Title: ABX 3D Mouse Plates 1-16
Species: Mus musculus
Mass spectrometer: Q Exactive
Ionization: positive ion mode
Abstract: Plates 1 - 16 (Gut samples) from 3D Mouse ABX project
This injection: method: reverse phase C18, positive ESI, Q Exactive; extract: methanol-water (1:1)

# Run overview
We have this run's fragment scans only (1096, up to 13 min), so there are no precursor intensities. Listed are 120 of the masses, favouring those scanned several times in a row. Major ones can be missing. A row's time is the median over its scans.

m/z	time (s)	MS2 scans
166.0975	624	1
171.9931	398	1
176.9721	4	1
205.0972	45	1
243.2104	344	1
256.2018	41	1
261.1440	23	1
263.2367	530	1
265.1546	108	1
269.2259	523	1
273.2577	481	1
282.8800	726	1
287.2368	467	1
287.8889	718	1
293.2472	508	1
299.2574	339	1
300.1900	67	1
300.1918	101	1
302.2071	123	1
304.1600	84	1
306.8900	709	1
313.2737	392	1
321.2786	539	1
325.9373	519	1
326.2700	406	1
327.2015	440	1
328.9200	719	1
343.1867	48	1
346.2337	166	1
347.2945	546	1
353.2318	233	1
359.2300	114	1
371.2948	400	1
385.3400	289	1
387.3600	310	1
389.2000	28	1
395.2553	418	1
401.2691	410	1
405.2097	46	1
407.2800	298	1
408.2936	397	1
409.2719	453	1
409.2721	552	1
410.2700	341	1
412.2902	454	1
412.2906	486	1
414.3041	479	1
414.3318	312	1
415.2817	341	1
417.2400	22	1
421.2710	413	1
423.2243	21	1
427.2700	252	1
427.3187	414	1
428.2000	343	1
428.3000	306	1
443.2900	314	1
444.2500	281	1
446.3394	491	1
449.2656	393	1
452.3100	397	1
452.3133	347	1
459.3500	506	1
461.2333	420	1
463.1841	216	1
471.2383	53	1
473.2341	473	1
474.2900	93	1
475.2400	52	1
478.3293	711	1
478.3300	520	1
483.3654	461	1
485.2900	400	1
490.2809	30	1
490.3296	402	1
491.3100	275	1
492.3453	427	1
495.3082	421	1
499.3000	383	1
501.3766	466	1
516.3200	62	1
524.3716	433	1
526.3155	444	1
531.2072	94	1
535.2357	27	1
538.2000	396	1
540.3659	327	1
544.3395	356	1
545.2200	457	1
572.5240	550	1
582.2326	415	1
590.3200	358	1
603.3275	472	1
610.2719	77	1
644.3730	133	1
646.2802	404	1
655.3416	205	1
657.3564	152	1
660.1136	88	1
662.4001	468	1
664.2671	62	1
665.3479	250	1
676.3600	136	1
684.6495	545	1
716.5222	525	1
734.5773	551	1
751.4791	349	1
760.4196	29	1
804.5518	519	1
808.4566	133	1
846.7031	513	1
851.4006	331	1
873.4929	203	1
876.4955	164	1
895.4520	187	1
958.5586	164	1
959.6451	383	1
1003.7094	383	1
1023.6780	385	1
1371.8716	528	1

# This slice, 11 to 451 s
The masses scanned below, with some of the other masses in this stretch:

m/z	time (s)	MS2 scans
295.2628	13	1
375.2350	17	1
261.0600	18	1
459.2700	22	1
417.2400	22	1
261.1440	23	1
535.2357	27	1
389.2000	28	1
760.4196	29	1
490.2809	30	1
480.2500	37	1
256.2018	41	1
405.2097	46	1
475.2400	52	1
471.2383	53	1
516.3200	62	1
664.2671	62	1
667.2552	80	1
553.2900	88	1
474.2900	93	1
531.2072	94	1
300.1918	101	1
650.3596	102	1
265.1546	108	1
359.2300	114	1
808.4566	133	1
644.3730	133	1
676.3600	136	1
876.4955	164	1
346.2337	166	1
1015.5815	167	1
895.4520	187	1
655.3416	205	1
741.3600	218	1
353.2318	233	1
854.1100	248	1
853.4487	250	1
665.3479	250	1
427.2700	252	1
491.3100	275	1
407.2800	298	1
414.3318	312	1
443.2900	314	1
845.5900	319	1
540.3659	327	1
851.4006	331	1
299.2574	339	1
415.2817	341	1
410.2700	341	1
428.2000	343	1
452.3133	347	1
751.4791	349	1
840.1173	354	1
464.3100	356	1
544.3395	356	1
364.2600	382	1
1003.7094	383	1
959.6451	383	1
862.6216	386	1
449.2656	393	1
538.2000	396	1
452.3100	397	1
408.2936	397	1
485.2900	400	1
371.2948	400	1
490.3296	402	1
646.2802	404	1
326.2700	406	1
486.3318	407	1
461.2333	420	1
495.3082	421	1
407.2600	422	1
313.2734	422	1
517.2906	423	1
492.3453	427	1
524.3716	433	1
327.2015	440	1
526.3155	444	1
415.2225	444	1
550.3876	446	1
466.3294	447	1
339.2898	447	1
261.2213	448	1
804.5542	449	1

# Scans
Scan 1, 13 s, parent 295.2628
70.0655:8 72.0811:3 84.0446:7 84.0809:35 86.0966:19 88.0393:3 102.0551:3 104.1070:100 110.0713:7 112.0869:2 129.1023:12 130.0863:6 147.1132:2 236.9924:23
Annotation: Fragments with one fitting formula: 86.0966 C5H12N+, 84.0809 C5H10N+, 84.0446 C4H6NO+, 70.0655 C4H8N+. Formula: undetermined. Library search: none.

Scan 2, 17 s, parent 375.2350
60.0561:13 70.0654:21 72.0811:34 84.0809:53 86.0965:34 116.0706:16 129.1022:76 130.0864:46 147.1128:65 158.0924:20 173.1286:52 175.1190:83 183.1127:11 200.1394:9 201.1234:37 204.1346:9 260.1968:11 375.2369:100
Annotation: C15H31N6O5+; most likely C15H30N6O5 as [M+H]+. No structure assigned. A better scan would help confirm this. (p = 0.81).
Fragment ions: 70.0654 C4H8N+ | 72.0811 C4H10N+ | 84.0809 C5H10N+ | 86.0965 C5H12N+ | 116.0706 C5H10NO2+ | 129.1022 C6H13N2O+ | 130.0864 C6H12NO2+ | 147.1128 C6H15N2O2+ | 158.0924 C6H12N3O2+ | 173.1286 C8H17N2O2+ | 175.1190 C6H15N4O2+ | 183.1127 C9H15N2O2+ (loss of C6H16N4O3) | 200.1394 C9H18N3O2+ (loss of C6H13N3O3) | 201.1234 C9H17N2O3+ (loss of C6H14N4O2) | 204.1346 C8H18N3O3+ (loss of C7H13N3O2) | 260.1968 C12H26N3O3+ (loss of C3H5N3O2) | 375.2369 C15H31N6O5+ precursor

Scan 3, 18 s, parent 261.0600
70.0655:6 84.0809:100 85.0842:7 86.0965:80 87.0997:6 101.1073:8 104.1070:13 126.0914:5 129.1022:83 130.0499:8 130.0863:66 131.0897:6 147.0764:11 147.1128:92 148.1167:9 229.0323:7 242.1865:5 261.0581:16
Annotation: Fragments with one fitting formula: 130.0499 C5H8NO3+, 70.0655 C4H8N+. Formula: undetermined. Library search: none.

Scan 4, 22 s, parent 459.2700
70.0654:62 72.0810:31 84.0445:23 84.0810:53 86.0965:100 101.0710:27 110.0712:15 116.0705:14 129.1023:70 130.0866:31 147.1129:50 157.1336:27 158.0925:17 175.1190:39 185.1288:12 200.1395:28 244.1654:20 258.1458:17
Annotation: Fragments with one fitting formula: 158.0925 C6H12N3O2+, 157.1336 C8H17N2O+, 147.1129 C6H15N2O2+, 130.0866 C6H12NO2+, 129.1023 C6H13N2O+, 116.0705 C5H10NO2+, 110.0712 C5H8N3+, 101.0710 C4H9N2O+, 86.0965 C5H12N+, 84.0810 C5H10N+, 84.0445 C4H6NO+, 72.0810 C4H10N+, 70.0654 C4H8N+. Formula: undetermined. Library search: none.

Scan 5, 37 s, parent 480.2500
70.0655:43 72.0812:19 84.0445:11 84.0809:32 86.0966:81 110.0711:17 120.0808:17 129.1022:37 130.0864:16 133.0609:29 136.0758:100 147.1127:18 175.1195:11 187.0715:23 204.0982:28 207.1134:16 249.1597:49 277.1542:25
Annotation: Fragments with one fitting formula: 147.1127 C6H15N2O2+, 136.0758 C8H10NO+, 130.0864 C6H12NO2+, 129.1022 C6H13N2O+, 120.0808 C8H10N+, 110.0711 C5H8N3+, 86.0966 C5H12N+, 84.0809 C5H10N+, 84.0445 C4H6NO+, 72.0812 C4H10N+, 70.0655 C4H8N+. Candidate ion formulas, none certain: C27H34N3O5+, score 0.09. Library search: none.

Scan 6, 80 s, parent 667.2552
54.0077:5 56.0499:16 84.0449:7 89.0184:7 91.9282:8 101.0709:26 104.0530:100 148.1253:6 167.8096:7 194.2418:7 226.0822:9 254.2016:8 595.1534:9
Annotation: Fragments with one fitting formula: 101.0709 C4H9N2O+, 84.0449 C4H6NO+, 56.0499 C3H6N+. Formula: undetermined. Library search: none.

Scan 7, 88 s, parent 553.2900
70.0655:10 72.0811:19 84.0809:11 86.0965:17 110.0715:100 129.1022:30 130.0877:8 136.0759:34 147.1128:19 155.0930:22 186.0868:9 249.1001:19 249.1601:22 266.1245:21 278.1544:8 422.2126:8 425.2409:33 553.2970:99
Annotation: Fragments with one fitting formula: 147.1128 C6H15N2O2+, 136.0759 C8H10NO+, 110.0715 C5H8N3+, 86.0965 C5H12N+, 84.0809 C5H10N+, 72.0811 C4H10N+, 70.0655 C4H8N+. Formula: undetermined. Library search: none.

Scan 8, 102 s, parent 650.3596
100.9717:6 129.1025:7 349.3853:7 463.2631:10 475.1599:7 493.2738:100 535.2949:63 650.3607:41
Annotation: Best ion formula, uncertain: C27H49N9NaO8+. Another ion of the same compound would help confirm this. (p = 0.54).
Fragment ions: 129.1025 C6H13N2O+ | 535.2949 C22H40N8NaO6+ (loss of C5H9NO2) | 650.3607 C27H49N9NaO8+ precursor

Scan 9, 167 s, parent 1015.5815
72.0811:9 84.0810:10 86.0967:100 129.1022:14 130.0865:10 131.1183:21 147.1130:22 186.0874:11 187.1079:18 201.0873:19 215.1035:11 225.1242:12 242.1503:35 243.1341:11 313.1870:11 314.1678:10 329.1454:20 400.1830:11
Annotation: Fragments with one fitting formula: 147.1130 C6H15N2O2+, 131.1183 C6H15N2O+, 130.0865 C6H12NO2+, 86.0967 C5H12N+, 84.0810 C5H10N+, 72.0811 C4H10N+. Formula: undetermined. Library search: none.

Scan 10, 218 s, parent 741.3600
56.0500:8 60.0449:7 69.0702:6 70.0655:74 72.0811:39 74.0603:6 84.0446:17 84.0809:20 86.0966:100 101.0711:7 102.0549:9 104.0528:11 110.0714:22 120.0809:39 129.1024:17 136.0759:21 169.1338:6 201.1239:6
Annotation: Fragments with one fitting formula: 169.1338 C9H17N2O+, 136.0759 C8H10NO+, 129.1024 C6H13N2O+, 120.0809 C8H10N+, 110.0714 C5H8N3+, 102.0549 C4H8NO2+, 101.0711 C4H9N2O+, 86.0966 C5H12N+, 84.0809 C5H10N+, 84.0446 C4H6NO+, 74.0603 C3H8NO+, 72.0811 C4H10N+, 70.0655 C4H8N+, 69.0702 C5H9+, 60.0449 C2H6NO+, 56.0500 C3H6N+. Candidate ion formulas, none certain: C39H53N2O12+, score 0.09. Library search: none.

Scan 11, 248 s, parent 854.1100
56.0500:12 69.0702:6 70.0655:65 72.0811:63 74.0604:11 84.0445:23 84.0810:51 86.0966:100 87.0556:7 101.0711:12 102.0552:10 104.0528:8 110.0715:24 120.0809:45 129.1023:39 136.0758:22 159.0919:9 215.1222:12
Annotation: Fragments with one fitting formula: 159.0919 C10H11N2+, 136.0758 C8H10NO+, 129.1023 C6H13N2O+, 120.0809 C8H10N+, 110.0715 C5H8N3+, 102.0552 C4H8NO2+, 101.0711 C4H9N2O+, 87.0556 C3H7N2O+, 86.0966 C5H12N+, 84.0810 C5H10N+, 84.0445 C4H6NO+, 74.0604 C3H8NO+, 72.0811 C4H10N+, 70.0655 C4H8N+, 69.0702 C5H9+, 56.0500 C3H6N+. Formula: undetermined. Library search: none.

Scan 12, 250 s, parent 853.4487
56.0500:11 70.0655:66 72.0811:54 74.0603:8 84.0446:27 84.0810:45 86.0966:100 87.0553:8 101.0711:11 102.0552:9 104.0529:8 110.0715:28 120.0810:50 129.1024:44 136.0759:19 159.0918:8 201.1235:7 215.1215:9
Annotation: Fragments with one fitting formula: 159.0918 C10H11N2+, 136.0759 C8H10NO+, 129.1024 C6H13N2O+, 120.0810 C8H10N+, 110.0715 C5H8N3+, 102.0552 C4H8NO2+, 101.0711 C4H9N2O+, 87.0553 C3H7N2O+, 86.0966 C5H12N+, 84.0810 C5H10N+, 84.0446 C4H6NO+, 74.0603 C3H8NO+, 72.0811 C4H10N+, 70.0655 C4H8N+, 56.0500 C3H6N+. Formula: undetermined. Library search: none.

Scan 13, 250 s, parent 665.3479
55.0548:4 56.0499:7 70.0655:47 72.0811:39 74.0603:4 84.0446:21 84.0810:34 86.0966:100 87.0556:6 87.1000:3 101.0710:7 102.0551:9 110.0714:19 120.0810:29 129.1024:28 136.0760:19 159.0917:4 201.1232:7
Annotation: Best ion formula, uncertain: C31H49N6O10+. (p = 0.81).
Fragment ions: 56.0499 C3H6N+ | 70.0655 C4H8N+ | 72.0811 C4H10N+ | 84.0446 C4H6NO+ | 84.0810 C5H10N+ | 86.0966 C5H12N+ | 87.0556 C3H7N2O+ | 101.0710 C4H9N2O+ | 102.0551 C4H8NO2+ | 110.0714 C5H8N3+ | 120.0810 C8H10N+ | 129.1024 C6H13N2O+ | 136.0760 C8H10NO+ | 201.1232 C9H17N2O3+

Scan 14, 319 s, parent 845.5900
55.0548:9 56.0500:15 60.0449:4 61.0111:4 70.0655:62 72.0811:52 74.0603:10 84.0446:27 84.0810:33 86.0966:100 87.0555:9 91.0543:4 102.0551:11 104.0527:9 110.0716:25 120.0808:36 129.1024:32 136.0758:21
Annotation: Fragments with one fitting formula: 136.0758 C8H10NO+, 129.1024 C6H13N2O+, 120.0808 C8H10N+, 102.0551 C4H8NO2+, 87.0555 C3H7N2O+, 86.0966 C5H12N+, 84.0810 C5H10N+, 84.0446 C4H6NO+, 74.0603 C3H8NO+, 72.0811 C4H10N+, 70.0655 C4H8N+, 56.0500 C3H6N+, 55.0548 C4H7+. Formula: undetermined. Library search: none.

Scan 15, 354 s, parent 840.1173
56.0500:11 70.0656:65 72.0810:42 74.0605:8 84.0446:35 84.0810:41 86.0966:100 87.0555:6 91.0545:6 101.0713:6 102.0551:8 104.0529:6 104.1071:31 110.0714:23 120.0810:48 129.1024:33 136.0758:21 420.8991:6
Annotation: Fragments with one fitting formula: 136.0758 C8H10NO+, 129.1024 C6H13N2O+, 120.0810 C8H10N+, 110.0714 C5H8N3+, 104.1071 C5H14NO+, 102.0551 C4H8NO2+, 101.0713 C4H9N2O+, 91.0545 C7H7+, 87.0555 C3H7N2O+, 86.0966 C5H12N+, 84.0810 C5H10N+, 84.0446 C4H6NO+, 74.0605 C3H8NO+, 72.0810 C4H10N+, 70.0656 C4H8N+, 56.0500 C3H6N+. Formula: undetermined. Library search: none.

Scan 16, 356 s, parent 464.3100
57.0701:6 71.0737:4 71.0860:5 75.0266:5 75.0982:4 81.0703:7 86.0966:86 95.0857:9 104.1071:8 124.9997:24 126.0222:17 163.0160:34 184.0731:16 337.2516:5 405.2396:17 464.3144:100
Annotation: Fragments with one fitting formula: 104.1071 C5H14NO+, 95.0857 C7H11+, 86.0966 C5H12N+, 81.0703 C6H9+, 71.0860 C5H11+, 57.0701 C4H9+. Formula: undetermined. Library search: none.

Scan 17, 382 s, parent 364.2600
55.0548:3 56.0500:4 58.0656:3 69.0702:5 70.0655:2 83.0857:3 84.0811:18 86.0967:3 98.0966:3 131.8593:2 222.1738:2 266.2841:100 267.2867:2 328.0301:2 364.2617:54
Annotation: The ion is C18H39NO4P+. (p = 0.94). Likely class: Organic phosphoric acids and derivatives.
Fragment ions: 69.0702 C5H9+ | 84.0811 C5H10N+ | 266.2841 C18H36N+ (loss of H3PO4) | 364.2617 C18H39NO4P+ precursor

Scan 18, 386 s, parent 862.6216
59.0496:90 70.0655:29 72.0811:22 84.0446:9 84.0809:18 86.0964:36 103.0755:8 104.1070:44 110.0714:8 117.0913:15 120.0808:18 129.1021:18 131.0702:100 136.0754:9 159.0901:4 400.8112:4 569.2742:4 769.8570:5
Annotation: Fragments with one fitting formula: 120.0808 C8H10N+, 117.0913 C6H13O2+, 110.0714 C5H8N3+, 104.1070 C5H14NO+, 103.0755 C5H11O2+, 86.0964 C5H12N+, 84.0809 C5H10N+, 84.0446 C4H6NO+, 72.0811 C4H10N+, 70.0655 C4H8N+, 59.0496 C3H7O+. Formula: undetermined. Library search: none.

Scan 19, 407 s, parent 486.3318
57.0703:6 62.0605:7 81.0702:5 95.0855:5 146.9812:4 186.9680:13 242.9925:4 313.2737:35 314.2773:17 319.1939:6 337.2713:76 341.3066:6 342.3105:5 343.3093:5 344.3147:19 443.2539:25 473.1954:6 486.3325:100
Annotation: Fragments with one fitting formula: 95.0855 C7H11+, 81.0702 C6H9+, 62.0605 C2H8NO+, 57.0703 C4H9+. Formula: undetermined. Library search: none.

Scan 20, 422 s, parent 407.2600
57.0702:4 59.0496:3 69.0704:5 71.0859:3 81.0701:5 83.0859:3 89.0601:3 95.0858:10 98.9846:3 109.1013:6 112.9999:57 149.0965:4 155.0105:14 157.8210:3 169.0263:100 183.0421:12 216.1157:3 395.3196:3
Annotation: Fragments with one fitting formula: 109.1013 C8H13+, 95.0858 C7H11+, 81.0701 C6H9+. Formula: undetermined. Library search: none.

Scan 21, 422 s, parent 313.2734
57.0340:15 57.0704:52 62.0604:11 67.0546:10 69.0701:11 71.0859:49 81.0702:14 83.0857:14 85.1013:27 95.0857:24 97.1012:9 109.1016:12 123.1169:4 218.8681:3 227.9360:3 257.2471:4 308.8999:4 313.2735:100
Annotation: Probably MG 16:0, C19H38O4, as [M+H-H2O]+. (p = 0.83).
Fragment ions: 57.0340 C3H5O+ | 57.0704 C4H9+ | 67.0546 C5H7+ | 69.0701 C5H9+ | 71.0859 C5H11+ | 81.0702 C6H9+ | 83.0857 C6H11+ | 85.1013 C6H13+ | 95.0857 C7H11+ | 97.1012 C7H13+ | 109.1016 C8H13+ | 123.1169 C9H15+ (loss of C10H22O3) | 257.2471 C16H33O2+ (loss of C3H4O) | 313.2735 C19H37O3+ precursor

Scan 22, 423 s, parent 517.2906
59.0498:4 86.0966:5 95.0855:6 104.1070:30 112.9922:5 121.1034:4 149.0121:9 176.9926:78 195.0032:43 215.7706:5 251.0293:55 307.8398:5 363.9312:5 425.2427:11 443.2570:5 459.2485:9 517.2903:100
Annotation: A weak lead: LPG O-18:2, C24H47O8P, [M+Na]+. A better scan would help confirm this. (p = 0.61).
Fragment ions: 59.0498 C3H7O+ | 95.0855 C7H11+ | 176.9926 C3H7NaO5P+ | 195.0032 C3H9NaO6P+ | 251.0293 C6H13NaO7P+ | 425.2427 C21H39NaO5P+ (loss of C3H8O3) | 443.2570 C23H40O6P+ | 459.2485 C21H41NaO7P+ (loss of C3H6O) | 517.2903 C24H47NaO8P+ precursor

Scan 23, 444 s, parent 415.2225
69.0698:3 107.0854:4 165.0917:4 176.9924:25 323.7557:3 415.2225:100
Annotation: Tentatively CPA(16:0/0:0), CCCCCCCCCCCCCCCC(=O)OCC1COP(=O)(O)O1 or a related isomer (C19H37O6P, [M+Na]+). (p = 0.66).
Fragment ions: 69.0698 C5H9+ | 107.0854 C8H11+ | 165.0917 C10H13O2+ | 176.9924 C3H7NaO5P+ | 415.2225 C19H37NaO6P+ precursor

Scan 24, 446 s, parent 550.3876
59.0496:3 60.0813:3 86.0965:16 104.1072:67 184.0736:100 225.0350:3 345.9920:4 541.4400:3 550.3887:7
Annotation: [M+H]+ of LPC 20:1, C28H56NO7P (rule-based lipid annotation).
Fragment ions: 86.0965 C5H12N+ | 104.1072 C5H14NO+ | 184.0736 C5H15NO4P+ | 550.3887 C28H57NO7P+ precursor

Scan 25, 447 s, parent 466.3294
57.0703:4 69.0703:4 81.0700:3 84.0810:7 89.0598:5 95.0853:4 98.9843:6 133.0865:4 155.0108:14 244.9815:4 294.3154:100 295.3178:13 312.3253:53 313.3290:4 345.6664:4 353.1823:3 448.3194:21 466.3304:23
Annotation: C23H49NO6P+; most likely C23H48NO6P as [M+H]+. No structure assigned. (p = 0.96). Likely class: Glycerophospholipids.
Ranked candidates for C23H48NO6P [M+H]+: CCCCCCCCC=CCCCCCCCCNCCOP(=O)(O)OCC(O)CO (in silico), p=9% | none of these, p=91%
Fragment ions: 57.0703 C4H9+ | 84.0810 C5H10N+ | 95.0853 C7H11+ | 98.9843 H4O4P+ | 155.0108 C3H8O5P+ | 294.3154 C20H40N+ (loss of C3H9O6P) | 312.3253 C20H42NO+ (loss of C3H7O5P) | 448.3194 C23H47NO5P+ (loss of H2O) | 466.3304 C23H49NO6P+ precursor

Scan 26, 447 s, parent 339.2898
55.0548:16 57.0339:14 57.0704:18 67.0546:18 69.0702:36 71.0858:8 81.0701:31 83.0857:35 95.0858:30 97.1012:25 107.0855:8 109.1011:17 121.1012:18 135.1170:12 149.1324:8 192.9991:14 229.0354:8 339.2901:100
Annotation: C21H39O3+; most likely C21H40O4 as [M+H-H2O]+. No structure assigned. (p = 0.96). Likely class: Glycerolipids.
Fragment ions: 55.0548 C4H7+ | 57.0339 C3H5O+ | 57.0704 C4H9+ | 67.0546 C5H7+ | 69.0702 C5H9+ | 71.0858 C5H11+ | 81.0701 C6H9+ | 83.0857 C6H11+ | 95.0858 C7H11+ | 97.1012 C7H13+ | 107.0855 C8H11+ | 109.1011 C8H13+ | 121.1012 C9H13+ | 135.1170 C10H15+ | 149.1324 C11H17+ (loss of C10H22O3) | 339.2901 C21H39O3+ precursor

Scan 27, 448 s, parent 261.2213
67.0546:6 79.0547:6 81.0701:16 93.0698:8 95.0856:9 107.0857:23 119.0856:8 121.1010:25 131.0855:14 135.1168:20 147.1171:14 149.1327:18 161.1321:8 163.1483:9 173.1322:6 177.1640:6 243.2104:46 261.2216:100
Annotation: The ion is C18H29O+. (p = 1.00).
Fragment ions: 67.0546 C5H7+ (loss of C13H22O) | 79.0547 C6H7+ (loss of C12H22O) | 81.0701 C6H9+ (loss of C12H20O) | 93.0698 C7H9+ (loss of C11H20O) | 95.0856 C7H11+ (loss of C11H18O) | 107.0857 C8H11+ (loss of C10H18O) | 119.0856 C9H11+ (loss of C9H18O) | 121.1010 C9H13+ (loss of C9H16O) | 131.0855 C10H11+ (loss of C8H18O) | 135.1168 C10H15+ (loss of C8H14O) | 147.1171 C11H15+ (loss of C7H14O) | 149.1327 C11H17+ (loss of C7H12O) | 161.1321 C12H17+ (loss of C6H12O) | 163.1483 C12H19+ (loss of C6H10O) | 173.1322 C13H17+ (loss of C5H12O) | 177.1640 C13H21+ (loss of C5H8O) | 243.2104 C18H27+ (loss of H2O) | 261.2216 C18H29O+ precursor

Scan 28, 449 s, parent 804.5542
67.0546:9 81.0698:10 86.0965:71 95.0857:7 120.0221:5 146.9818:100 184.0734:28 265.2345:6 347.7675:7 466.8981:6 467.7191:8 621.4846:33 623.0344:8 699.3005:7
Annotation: C44H80NNaO8P+; most likely C44H80NO8P as [M+Na]+. No structure assigned. (p = 0.90). Likely class: Glycerophospholipids.
Fragment ions: 67.0546 C5H7+ | 81.0698 C6H9+ | 86.0965 C5H12N+ | 95.0857 C7H11+ | 146.9818 C2H5NaO4P+

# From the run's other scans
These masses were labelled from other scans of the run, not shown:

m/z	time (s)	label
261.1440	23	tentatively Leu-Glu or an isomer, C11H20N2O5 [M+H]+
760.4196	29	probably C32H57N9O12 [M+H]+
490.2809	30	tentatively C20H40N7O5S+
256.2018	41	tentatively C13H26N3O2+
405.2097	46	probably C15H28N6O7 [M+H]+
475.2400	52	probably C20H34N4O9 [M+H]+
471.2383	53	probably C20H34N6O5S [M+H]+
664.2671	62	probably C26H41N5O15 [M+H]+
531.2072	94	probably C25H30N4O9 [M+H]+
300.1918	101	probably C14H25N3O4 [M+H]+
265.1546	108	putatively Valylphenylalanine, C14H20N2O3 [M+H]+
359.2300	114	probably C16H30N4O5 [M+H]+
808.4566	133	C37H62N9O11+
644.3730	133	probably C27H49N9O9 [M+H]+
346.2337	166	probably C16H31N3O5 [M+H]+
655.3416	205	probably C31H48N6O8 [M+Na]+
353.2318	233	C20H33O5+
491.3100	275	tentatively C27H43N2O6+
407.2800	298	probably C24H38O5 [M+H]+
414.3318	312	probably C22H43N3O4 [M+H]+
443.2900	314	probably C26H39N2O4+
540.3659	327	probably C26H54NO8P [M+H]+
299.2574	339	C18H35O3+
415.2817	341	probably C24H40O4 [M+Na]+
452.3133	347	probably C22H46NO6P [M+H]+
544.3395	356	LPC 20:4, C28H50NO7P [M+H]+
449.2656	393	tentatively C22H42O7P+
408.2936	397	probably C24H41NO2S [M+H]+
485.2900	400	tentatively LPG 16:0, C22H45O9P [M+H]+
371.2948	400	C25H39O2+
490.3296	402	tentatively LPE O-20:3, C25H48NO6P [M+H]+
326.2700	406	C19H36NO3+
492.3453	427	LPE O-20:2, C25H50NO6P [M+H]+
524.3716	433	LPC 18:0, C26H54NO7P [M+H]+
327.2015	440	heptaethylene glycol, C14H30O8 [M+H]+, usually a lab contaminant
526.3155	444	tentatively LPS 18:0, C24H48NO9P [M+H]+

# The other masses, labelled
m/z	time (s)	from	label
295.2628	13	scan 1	not assigned
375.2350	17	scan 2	probably C15H30N6O5 [M+H]+
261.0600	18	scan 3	not assigned
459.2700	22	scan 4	not assigned
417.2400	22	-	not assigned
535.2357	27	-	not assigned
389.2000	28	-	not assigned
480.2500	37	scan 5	not assigned
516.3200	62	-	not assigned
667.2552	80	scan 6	not assigned
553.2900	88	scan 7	not assigned
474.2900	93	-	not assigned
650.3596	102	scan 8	tentatively C27H49N9NaO8+
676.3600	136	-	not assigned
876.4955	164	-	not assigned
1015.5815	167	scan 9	not assigned
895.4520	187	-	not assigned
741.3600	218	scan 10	not assigned
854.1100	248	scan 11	not assigned
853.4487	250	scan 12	not assigned
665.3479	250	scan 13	tentatively C31H49N6O10+
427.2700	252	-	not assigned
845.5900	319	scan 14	not assigned
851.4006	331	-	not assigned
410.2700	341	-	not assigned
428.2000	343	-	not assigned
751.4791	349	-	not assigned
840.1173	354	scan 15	not assigned
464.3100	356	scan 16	not assigned
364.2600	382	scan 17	C18H39NO4P+
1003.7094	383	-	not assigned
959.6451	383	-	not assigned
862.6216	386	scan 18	not assigned
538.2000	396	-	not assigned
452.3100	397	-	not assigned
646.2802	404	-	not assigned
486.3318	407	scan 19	not assigned
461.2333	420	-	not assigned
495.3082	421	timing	probably [M+H]+ of the molecule that gives 517.2906 (tentatively LPG O-18:2)
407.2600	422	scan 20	not assigned
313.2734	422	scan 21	likely MG 16:0, C19H38O4 [M+H-H2O]+
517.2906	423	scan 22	tentatively LPG O-18:2, C24H47O8P [M+Na]+
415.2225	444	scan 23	tentatively CPA(16:0/0:0) or an isomer, C19H37O6P [M+Na]+
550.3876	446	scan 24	LPC 20:1, C28H56NO7P [M+H]+
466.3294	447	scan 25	probably C23H48NO6P [M+H]+
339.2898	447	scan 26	probably C21H40O4 [M+H-H2O]+
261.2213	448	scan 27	C18H29O+
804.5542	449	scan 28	probably C44H80NO8P [M+Na]+

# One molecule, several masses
- At 423 s, 2 masses probably come from one molecule, tentatively LPG O-18:2 (C24H47O8P): 517.2906 [M+Na]+ and 495.3082 [M+H]+.